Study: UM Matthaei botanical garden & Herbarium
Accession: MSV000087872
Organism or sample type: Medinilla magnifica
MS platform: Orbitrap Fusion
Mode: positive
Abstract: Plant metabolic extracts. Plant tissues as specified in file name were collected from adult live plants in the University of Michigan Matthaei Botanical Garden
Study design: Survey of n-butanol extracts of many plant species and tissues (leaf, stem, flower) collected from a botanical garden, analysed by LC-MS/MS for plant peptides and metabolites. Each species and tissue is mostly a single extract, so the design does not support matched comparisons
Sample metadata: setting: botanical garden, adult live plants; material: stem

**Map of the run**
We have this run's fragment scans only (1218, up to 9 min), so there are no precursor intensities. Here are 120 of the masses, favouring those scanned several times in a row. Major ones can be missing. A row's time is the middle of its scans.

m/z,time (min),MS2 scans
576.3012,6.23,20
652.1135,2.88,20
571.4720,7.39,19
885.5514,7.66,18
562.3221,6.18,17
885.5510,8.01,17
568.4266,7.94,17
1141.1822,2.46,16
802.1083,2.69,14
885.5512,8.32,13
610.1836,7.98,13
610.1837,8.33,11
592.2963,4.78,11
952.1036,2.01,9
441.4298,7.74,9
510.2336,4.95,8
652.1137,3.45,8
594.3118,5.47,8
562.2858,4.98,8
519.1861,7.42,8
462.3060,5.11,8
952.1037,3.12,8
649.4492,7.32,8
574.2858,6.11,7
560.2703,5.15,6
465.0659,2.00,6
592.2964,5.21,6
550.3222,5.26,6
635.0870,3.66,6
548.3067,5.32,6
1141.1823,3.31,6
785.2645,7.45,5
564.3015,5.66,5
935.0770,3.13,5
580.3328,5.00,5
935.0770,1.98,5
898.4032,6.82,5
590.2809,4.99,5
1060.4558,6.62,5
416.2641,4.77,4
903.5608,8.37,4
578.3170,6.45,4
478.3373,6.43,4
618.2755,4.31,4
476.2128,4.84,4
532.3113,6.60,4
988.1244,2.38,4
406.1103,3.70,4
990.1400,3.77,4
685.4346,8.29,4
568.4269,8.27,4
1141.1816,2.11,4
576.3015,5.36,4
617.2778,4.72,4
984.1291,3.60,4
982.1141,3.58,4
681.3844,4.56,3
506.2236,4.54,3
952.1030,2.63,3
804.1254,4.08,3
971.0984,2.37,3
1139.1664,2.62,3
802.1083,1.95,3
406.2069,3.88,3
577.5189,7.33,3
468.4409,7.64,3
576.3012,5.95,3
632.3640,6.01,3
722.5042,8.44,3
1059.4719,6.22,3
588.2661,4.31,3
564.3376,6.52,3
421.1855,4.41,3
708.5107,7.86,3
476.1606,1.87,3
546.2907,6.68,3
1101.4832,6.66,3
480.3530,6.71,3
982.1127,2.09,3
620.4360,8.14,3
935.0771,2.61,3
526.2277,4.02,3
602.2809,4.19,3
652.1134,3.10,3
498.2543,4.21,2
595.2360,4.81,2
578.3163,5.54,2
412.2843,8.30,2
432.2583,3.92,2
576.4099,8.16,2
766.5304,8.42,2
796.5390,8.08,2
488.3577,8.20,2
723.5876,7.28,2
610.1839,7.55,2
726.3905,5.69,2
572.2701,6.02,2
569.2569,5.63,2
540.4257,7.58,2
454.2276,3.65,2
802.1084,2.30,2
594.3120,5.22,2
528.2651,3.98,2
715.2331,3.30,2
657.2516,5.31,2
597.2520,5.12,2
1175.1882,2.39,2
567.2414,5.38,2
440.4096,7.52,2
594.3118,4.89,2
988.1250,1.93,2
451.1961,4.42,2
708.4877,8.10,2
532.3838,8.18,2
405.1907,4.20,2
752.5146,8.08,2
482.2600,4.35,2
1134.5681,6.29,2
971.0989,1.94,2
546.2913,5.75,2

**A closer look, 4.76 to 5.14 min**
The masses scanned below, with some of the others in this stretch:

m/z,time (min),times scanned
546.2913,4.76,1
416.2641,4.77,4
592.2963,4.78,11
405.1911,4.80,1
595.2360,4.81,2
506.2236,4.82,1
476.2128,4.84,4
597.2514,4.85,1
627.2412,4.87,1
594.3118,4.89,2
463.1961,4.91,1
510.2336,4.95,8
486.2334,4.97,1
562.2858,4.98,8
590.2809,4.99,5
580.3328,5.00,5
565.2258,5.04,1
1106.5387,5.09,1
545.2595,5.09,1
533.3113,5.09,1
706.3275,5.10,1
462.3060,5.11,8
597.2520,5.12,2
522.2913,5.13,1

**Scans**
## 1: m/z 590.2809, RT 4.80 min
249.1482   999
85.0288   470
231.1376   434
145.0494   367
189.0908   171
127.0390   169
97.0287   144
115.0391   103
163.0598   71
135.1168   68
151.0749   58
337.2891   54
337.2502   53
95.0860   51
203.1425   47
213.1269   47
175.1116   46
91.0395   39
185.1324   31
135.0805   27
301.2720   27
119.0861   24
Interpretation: Likely formula C27H40O13 ([M+NH4]+, ion C27H44NO13+). Class: Prenol lipids.

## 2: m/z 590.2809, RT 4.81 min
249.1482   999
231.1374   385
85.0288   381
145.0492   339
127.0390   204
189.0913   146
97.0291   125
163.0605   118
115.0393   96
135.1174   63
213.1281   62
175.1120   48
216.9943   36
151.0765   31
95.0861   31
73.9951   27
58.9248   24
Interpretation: Likely formula C27H40O13 ([M+NH4]+, ion C27H44NO13+). Class: Prenol lipids.

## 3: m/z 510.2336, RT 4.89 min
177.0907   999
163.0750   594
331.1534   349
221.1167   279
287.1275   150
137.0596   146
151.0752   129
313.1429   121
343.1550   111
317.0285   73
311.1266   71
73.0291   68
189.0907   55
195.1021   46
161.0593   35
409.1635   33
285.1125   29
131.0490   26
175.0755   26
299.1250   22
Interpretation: Tentatively COc1cc(C2Oc3c(OC)cc(CCCO)cc3C2COC2OCC(O)C(O)C2O)ccc1O or a related isomer (C25H32O10, [M+NH4]+). Class: 2-arylbenzofuran flavonoids.
Possible structures for C25H32O10 [M+NH4]+ (probability): COc1cc(C2Oc3c(OC)cc(CCCO)cc3C2COC2OCC(O)C(O)C2O)ccc1O (0.37) | COc1cc(C2Oc3c(OC)cc(CCCO)cc3C2COC2OC(CO)C(O)C2O)ccc1O (0.03) | COc1cc(C2Oc3c(OC)cc(CCCOC4OCC(O)C(O)C4O)cc3C2CO)ccc1O (in silico) (0.03) | other (0.57)

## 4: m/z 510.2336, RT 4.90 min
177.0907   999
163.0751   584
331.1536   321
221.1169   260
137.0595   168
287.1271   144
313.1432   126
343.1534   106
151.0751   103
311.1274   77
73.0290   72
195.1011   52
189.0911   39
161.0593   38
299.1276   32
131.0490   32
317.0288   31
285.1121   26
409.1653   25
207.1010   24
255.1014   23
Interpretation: Tentatively COc1cc(C2Oc3c(OC)cc(CCCO)cc3C2COC2OCC(O)C(O)C2O)ccc1O or a related isomer (C25H32O10, [M+NH4]+). Class: 2-arylbenzofuran flavonoids.
Possible structures for C25H32O10 [M+NH4]+ (probability): COc1cc(C2Oc3c(OC)cc(CCCO)cc3C2COC2OCC(O)C(O)C2O)ccc1O (0.37) | COc1cc(C2Oc3c(OC)cc(CCCO)cc3C2COC2OC(CO)C(O)C2O)ccc1O (0.03) | COc1cc(C2Oc3c(OC)cc(CCCOC4OCC(O)C(O)C4O)cc3C2CO)ccc1O (in silico) (0.03) | other (0.57)

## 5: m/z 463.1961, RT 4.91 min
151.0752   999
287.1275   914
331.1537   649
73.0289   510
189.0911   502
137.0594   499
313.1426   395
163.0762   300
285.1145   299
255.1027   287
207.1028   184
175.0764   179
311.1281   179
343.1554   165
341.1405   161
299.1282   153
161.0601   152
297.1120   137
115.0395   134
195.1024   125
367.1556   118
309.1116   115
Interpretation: Losses from the precursor: C5H8O4 to 331.1537. Best ion formula, uncertain: C24H31O9+.

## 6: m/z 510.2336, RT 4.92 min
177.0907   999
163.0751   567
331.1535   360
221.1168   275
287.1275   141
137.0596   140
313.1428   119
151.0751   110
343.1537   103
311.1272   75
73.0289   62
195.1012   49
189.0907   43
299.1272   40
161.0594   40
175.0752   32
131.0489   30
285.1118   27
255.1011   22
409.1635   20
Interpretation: Tentatively COc1cc(C2Oc3c(OC)cc(CCCO)cc3C2COC2OCC(O)C(O)C2O)ccc1O or a related isomer (C25H32O10, [M+NH4]+). Class: 2-arylbenzofuran flavonoids.
Possible structures for C25H32O10 [M+NH4]+ (probability): COc1cc(C2Oc3c(OC)cc(CCCO)cc3C2COC2OCC(O)C(O)C2O)ccc1O (0.37) | COc1cc(C2Oc3c(OC)cc(CCCO)cc3C2COC2OC(CO)C(O)C2O)ccc1O (0.03) | COc1cc(C2Oc3c(OC)cc(CCCOC4OCC(O)C(O)C4O)cc3C2CO)ccc1O (in silico) (0.03) | other (0.57)

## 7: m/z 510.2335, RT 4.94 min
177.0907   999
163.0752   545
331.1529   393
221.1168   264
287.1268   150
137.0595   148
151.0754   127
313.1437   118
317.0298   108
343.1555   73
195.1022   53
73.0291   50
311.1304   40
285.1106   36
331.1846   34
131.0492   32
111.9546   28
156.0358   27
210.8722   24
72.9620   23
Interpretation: Tentatively COc1cc(C2Oc3c(OC)cc(CCCO)cc3C2COC2OCC(O)C(O)C2O)ccc1O or a related isomer (C25H32O10, [M+NH4]+). Class: 2-arylbenzofuran flavonoids.
Possible structures for C25H32O10 [M+NH4]+ (probability): COc1cc(C2Oc3c(OC)cc(CCCO)cc3C2COC2OCC(O)C(O)C2O)ccc1O (0.37) | COc1cc(C2Oc3c(OC)cc(CCCO)cc3C2COC2OC(CO)C(O)C2O)ccc1O (0.03) | COc1cc(C2Oc3c(OC)cc(CCCOC4OCC(O)C(O)C4O)cc3C2CO)ccc1O (in silico) (0.03) | other (0.57)

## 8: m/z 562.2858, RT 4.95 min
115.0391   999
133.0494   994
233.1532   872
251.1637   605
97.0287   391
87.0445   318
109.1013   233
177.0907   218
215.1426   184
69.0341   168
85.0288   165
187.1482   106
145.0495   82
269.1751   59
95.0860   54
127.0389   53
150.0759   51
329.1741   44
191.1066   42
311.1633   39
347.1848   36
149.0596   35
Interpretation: Likely formula C26H40O12 ([M+NH4]+, ion C26H44NO12+).

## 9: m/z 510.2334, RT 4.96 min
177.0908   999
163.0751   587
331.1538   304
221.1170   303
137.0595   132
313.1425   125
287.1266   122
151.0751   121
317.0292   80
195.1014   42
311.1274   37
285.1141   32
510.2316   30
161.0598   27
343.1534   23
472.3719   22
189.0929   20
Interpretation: Tentatively COc1cc(C2Oc3c(OC)cc(CCCO)cc3C2COC2OCC(O)C(O)C2O)ccc1O or a related isomer (C25H32O10, [M+NH4]+). Class: 2-arylbenzofuran flavonoids.
Possible structures for C25H32O10 [M+NH4]+ (probability): COc1cc(C2Oc3c(OC)cc(CCCO)cc3C2COC2OCC(O)C(O)C2O)ccc1O (0.37) | COc1cc(C2Oc3c(OC)cc(CCCO)cc3C2COC2OC(CO)C(O)C2O)ccc1O (0.03) | COc1cc(C2Oc3c(OC)cc(CCCOC4OCC(O)C(O)C4O)cc3C2CO)ccc1O (in silico) (0.03) | other (0.57)

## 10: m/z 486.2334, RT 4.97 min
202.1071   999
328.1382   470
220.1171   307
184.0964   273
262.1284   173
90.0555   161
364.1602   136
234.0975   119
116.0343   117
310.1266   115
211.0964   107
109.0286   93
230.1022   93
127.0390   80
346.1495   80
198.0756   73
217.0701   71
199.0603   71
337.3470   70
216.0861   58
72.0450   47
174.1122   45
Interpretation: Likely formula C23H35NO10 ([M+H]+, ion C23H36NO10+). Class: Saccharolipids.
Possible structures for C23H35NO10 [M+H]+ (probability): CC(C)(CO)C(O)C(=O)NCCC(=O)OCC1OC(OCCc2ccccc2)C(O)C(O)C1O (in silico) (0.11) | other (0.89)

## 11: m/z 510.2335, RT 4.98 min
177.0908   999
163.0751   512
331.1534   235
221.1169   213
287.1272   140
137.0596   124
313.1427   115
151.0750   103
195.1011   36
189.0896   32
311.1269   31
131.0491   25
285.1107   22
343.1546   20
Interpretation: Tentatively COc1cc(C2Oc3c(OC)cc(CCCO)cc3C2COC2OCC(O)C(O)C2O)ccc1O or a related isomer (C25H32O10, [M+NH4]+). Class: 2-arylbenzofuran flavonoids.
Possible structures for C25H32O10 [M+NH4]+ (probability): COc1cc(C2Oc3c(OC)cc(CCCO)cc3C2COC2OCC(O)C(O)C2O)ccc1O (0.37) | COc1cc(C2Oc3c(OC)cc(CCCO)cc3C2COC2OC(CO)C(O)C2O)ccc1O (0.03) | COc1cc(C2Oc3c(OC)cc(CCCOC4OCC(O)C(O)C4O)cc3C2CO)ccc1O (in silico) (0.03) | other (0.57)

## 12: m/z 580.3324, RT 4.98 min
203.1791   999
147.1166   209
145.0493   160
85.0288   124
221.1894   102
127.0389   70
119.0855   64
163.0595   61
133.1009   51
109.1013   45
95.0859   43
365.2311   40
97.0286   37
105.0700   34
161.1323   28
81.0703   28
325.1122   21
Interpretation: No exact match. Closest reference: Lyciumoside I, C=CC(C)(CCC=C(C)CCC=C(C)CCC=C(C)COC1OC(CO)C(O)C(O)C1O)OC1OC(CO)C(O)C(O)C1O ([M+NH4]+ 648.3954), shifted by -68.0626 (-C5H8). Likely C27H46O12, observed as [M+NH4]+. The scaffold is a hypothesis.

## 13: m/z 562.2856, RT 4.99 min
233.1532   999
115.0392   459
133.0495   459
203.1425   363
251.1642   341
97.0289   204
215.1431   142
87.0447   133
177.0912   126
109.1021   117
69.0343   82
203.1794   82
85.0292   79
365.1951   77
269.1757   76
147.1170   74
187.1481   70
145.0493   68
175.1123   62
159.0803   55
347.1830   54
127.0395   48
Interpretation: Likely formula C26H40O12 ([M+NH4]+, ion C26H44NO12+).

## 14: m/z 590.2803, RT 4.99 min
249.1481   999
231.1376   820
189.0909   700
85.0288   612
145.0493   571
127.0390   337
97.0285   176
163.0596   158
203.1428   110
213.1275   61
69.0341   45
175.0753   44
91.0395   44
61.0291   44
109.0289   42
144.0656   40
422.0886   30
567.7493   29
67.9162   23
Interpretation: Likely formula C27H40O13 ([M+NH4]+, ion C27H44NO13+). Class: Prenol lipids.

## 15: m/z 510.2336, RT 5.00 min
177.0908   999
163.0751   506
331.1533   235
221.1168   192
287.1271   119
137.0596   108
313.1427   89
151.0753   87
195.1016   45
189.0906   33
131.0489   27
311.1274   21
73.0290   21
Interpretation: Tentatively COc1cc(C2Oc3c(OC)cc(CCCO)cc3C2COC2OCC(O)C(O)C2O)ccc1O or a related isomer (C25H32O10, [M+NH4]+). Class: 2-arylbenzofuran flavonoids.
Possible structures for C25H32O10 [M+NH4]+ (probability): COc1cc(C2Oc3c(OC)cc(CCCO)cc3C2COC2OCC(O)C(O)C2O)ccc1O (0.37) | COc1cc(C2Oc3c(OC)cc(CCCO)cc3C2COC2OC(CO)C(O)C2O)ccc1O (0.03) | COc1cc(C2Oc3c(OC)cc(CCCOC4OCC(O)C(O)C4O)cc3C2CO)ccc1O (in silico) (0.03) | other (0.57)

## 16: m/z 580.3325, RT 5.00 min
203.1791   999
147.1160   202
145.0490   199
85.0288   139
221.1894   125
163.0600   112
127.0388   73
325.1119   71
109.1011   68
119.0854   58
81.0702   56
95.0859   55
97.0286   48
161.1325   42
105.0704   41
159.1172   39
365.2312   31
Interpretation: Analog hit: Lyciumoside I | C=CC(C)(CCC=C(C)CCC=C(C)CCC=C(C)COC1OC(CO)C(O)C(O)C1O)OC1OC(CO)C(O)C(O)C1O | [M+NH4]+ | delta -68.0626 | -C5H8. Likely C27H46O12, observed as [M+NH4]+. The link is tentative.

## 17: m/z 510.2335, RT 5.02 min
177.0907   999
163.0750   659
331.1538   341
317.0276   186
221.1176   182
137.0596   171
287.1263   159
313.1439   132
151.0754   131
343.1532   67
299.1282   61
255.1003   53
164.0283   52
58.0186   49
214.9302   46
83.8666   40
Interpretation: Tentatively COc1cc(C2Oc3c(OC)cc(CCCO)cc3C2COC2OCC(O)C(O)C2O)ccc1O or a related isomer (C25H32O10, [M+NH4]+).
Possible structures for C25H32O10 [M+NH4]+ (probability): COc1cc(C2Oc3c(OC)cc(CCCO)cc3C2COC2OCC(O)C(O)C2O)ccc1O (0.37) | COc1cc(C2Oc3c(OC)cc(CCCO)cc3C2COC2OC(CO)C(O)C2O)ccc1O (0.03) | COc1cc(C2Oc3c(OC)cc(CCCOC4OCC(O)C(O)C4O)cc3C2CO)ccc1O (in silico) (0.03) | other (0.57)

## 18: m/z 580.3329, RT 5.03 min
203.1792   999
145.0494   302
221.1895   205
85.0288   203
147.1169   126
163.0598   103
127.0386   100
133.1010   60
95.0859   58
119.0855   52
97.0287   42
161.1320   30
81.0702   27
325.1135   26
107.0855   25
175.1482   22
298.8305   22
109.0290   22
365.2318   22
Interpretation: Likely formula C27H46O12 ([M+NH4]+, ion C27H50NO12+).

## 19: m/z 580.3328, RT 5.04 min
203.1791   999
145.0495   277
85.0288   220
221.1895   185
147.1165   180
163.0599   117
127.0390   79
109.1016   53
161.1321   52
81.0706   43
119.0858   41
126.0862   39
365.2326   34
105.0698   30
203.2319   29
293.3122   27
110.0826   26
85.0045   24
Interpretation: Likely formula C27H46O12 ([M+NH4]+, ion C27H50NO12+).

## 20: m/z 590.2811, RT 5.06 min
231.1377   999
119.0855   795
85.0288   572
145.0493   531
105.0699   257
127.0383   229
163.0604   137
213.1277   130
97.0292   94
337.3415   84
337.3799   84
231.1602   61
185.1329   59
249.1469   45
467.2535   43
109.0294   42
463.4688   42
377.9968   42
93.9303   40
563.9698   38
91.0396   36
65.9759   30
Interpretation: Likely formula C27H40O13 ([M+NH4]+, ion C27H44NO13+).

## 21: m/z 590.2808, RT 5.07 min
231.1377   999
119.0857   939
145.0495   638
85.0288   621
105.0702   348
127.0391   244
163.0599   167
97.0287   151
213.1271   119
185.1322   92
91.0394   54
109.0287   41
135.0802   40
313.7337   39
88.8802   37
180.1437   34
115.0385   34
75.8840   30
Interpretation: Likely formula C27H40O13 ([M+NH4]+, ion C27H44NO13+).

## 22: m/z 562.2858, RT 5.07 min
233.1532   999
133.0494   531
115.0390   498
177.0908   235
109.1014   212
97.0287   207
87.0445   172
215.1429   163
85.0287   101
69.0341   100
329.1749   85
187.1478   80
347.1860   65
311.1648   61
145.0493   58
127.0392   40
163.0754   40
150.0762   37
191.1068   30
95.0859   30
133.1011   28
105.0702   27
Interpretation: Likely formula C26H40O12 ([M+NH4]+, ion C26H44NO12+).

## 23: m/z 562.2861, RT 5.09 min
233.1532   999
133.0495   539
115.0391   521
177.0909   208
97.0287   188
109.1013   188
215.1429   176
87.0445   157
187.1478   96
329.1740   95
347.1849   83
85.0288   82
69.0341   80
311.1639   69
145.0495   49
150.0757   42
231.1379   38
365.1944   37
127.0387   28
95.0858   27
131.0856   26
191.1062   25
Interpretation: Likely formula C26H40O12 ([M+NH4]+, ion C26H44NO12+).

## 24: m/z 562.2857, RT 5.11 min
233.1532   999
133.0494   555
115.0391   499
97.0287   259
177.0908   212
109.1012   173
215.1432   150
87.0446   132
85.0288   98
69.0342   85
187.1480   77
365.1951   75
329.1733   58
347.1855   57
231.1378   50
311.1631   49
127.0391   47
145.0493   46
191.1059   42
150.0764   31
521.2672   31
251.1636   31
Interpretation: Likely formula C26H40O12 ([M+NH4]+, ion C26H44NO12+).

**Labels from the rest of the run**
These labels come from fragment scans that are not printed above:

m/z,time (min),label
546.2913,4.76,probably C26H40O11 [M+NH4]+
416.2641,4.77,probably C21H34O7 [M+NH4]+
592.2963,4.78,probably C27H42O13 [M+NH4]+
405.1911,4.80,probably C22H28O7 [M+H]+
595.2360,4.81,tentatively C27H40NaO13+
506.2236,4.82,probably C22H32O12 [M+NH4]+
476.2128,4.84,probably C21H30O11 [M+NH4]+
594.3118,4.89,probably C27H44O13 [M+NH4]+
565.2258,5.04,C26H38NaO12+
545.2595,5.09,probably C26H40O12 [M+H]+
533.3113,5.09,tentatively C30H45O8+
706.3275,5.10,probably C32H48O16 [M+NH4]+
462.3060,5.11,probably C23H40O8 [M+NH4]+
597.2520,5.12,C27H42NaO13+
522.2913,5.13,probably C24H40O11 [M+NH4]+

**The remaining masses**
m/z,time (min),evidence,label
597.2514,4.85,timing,probably [M+Na]+ of the molecule that gives 592.2963 (C27H42O13)
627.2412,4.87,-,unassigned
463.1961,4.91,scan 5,tentatively C24H31O9+
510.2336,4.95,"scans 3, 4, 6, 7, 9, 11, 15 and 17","tentatively COc1cc(C2Oc3c(OC)cc(CCCO)cc3C2COC2OCC(O)C(O)C2O)ccc1O or an isomer, C25H32O10 [M+NH4]+"
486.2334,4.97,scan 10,probably C23H35NO10 [M+H]+
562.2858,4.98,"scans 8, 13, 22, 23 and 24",probably C26H40O12 [M+NH4]+
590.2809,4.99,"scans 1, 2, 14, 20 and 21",probably C27H40O13 [M+NH4]+
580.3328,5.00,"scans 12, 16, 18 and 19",probably C27H46O12 [M+NH4]+
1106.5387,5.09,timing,probably [2M+NH4]+ of the molecule that gives 545.2595 (C26H40O12)

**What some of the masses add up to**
- At 4.78 min, 2 masses probably come from one molecule, C27H42O13: 592.2963 [M+NH4]+ and 597.2514 [M+Na]+.
- At 5.09 min, 2 masses probably come from one molecule, C26H40O12: 545.2595 [M+H]+ and 1106.5387 [2M+NH4]+.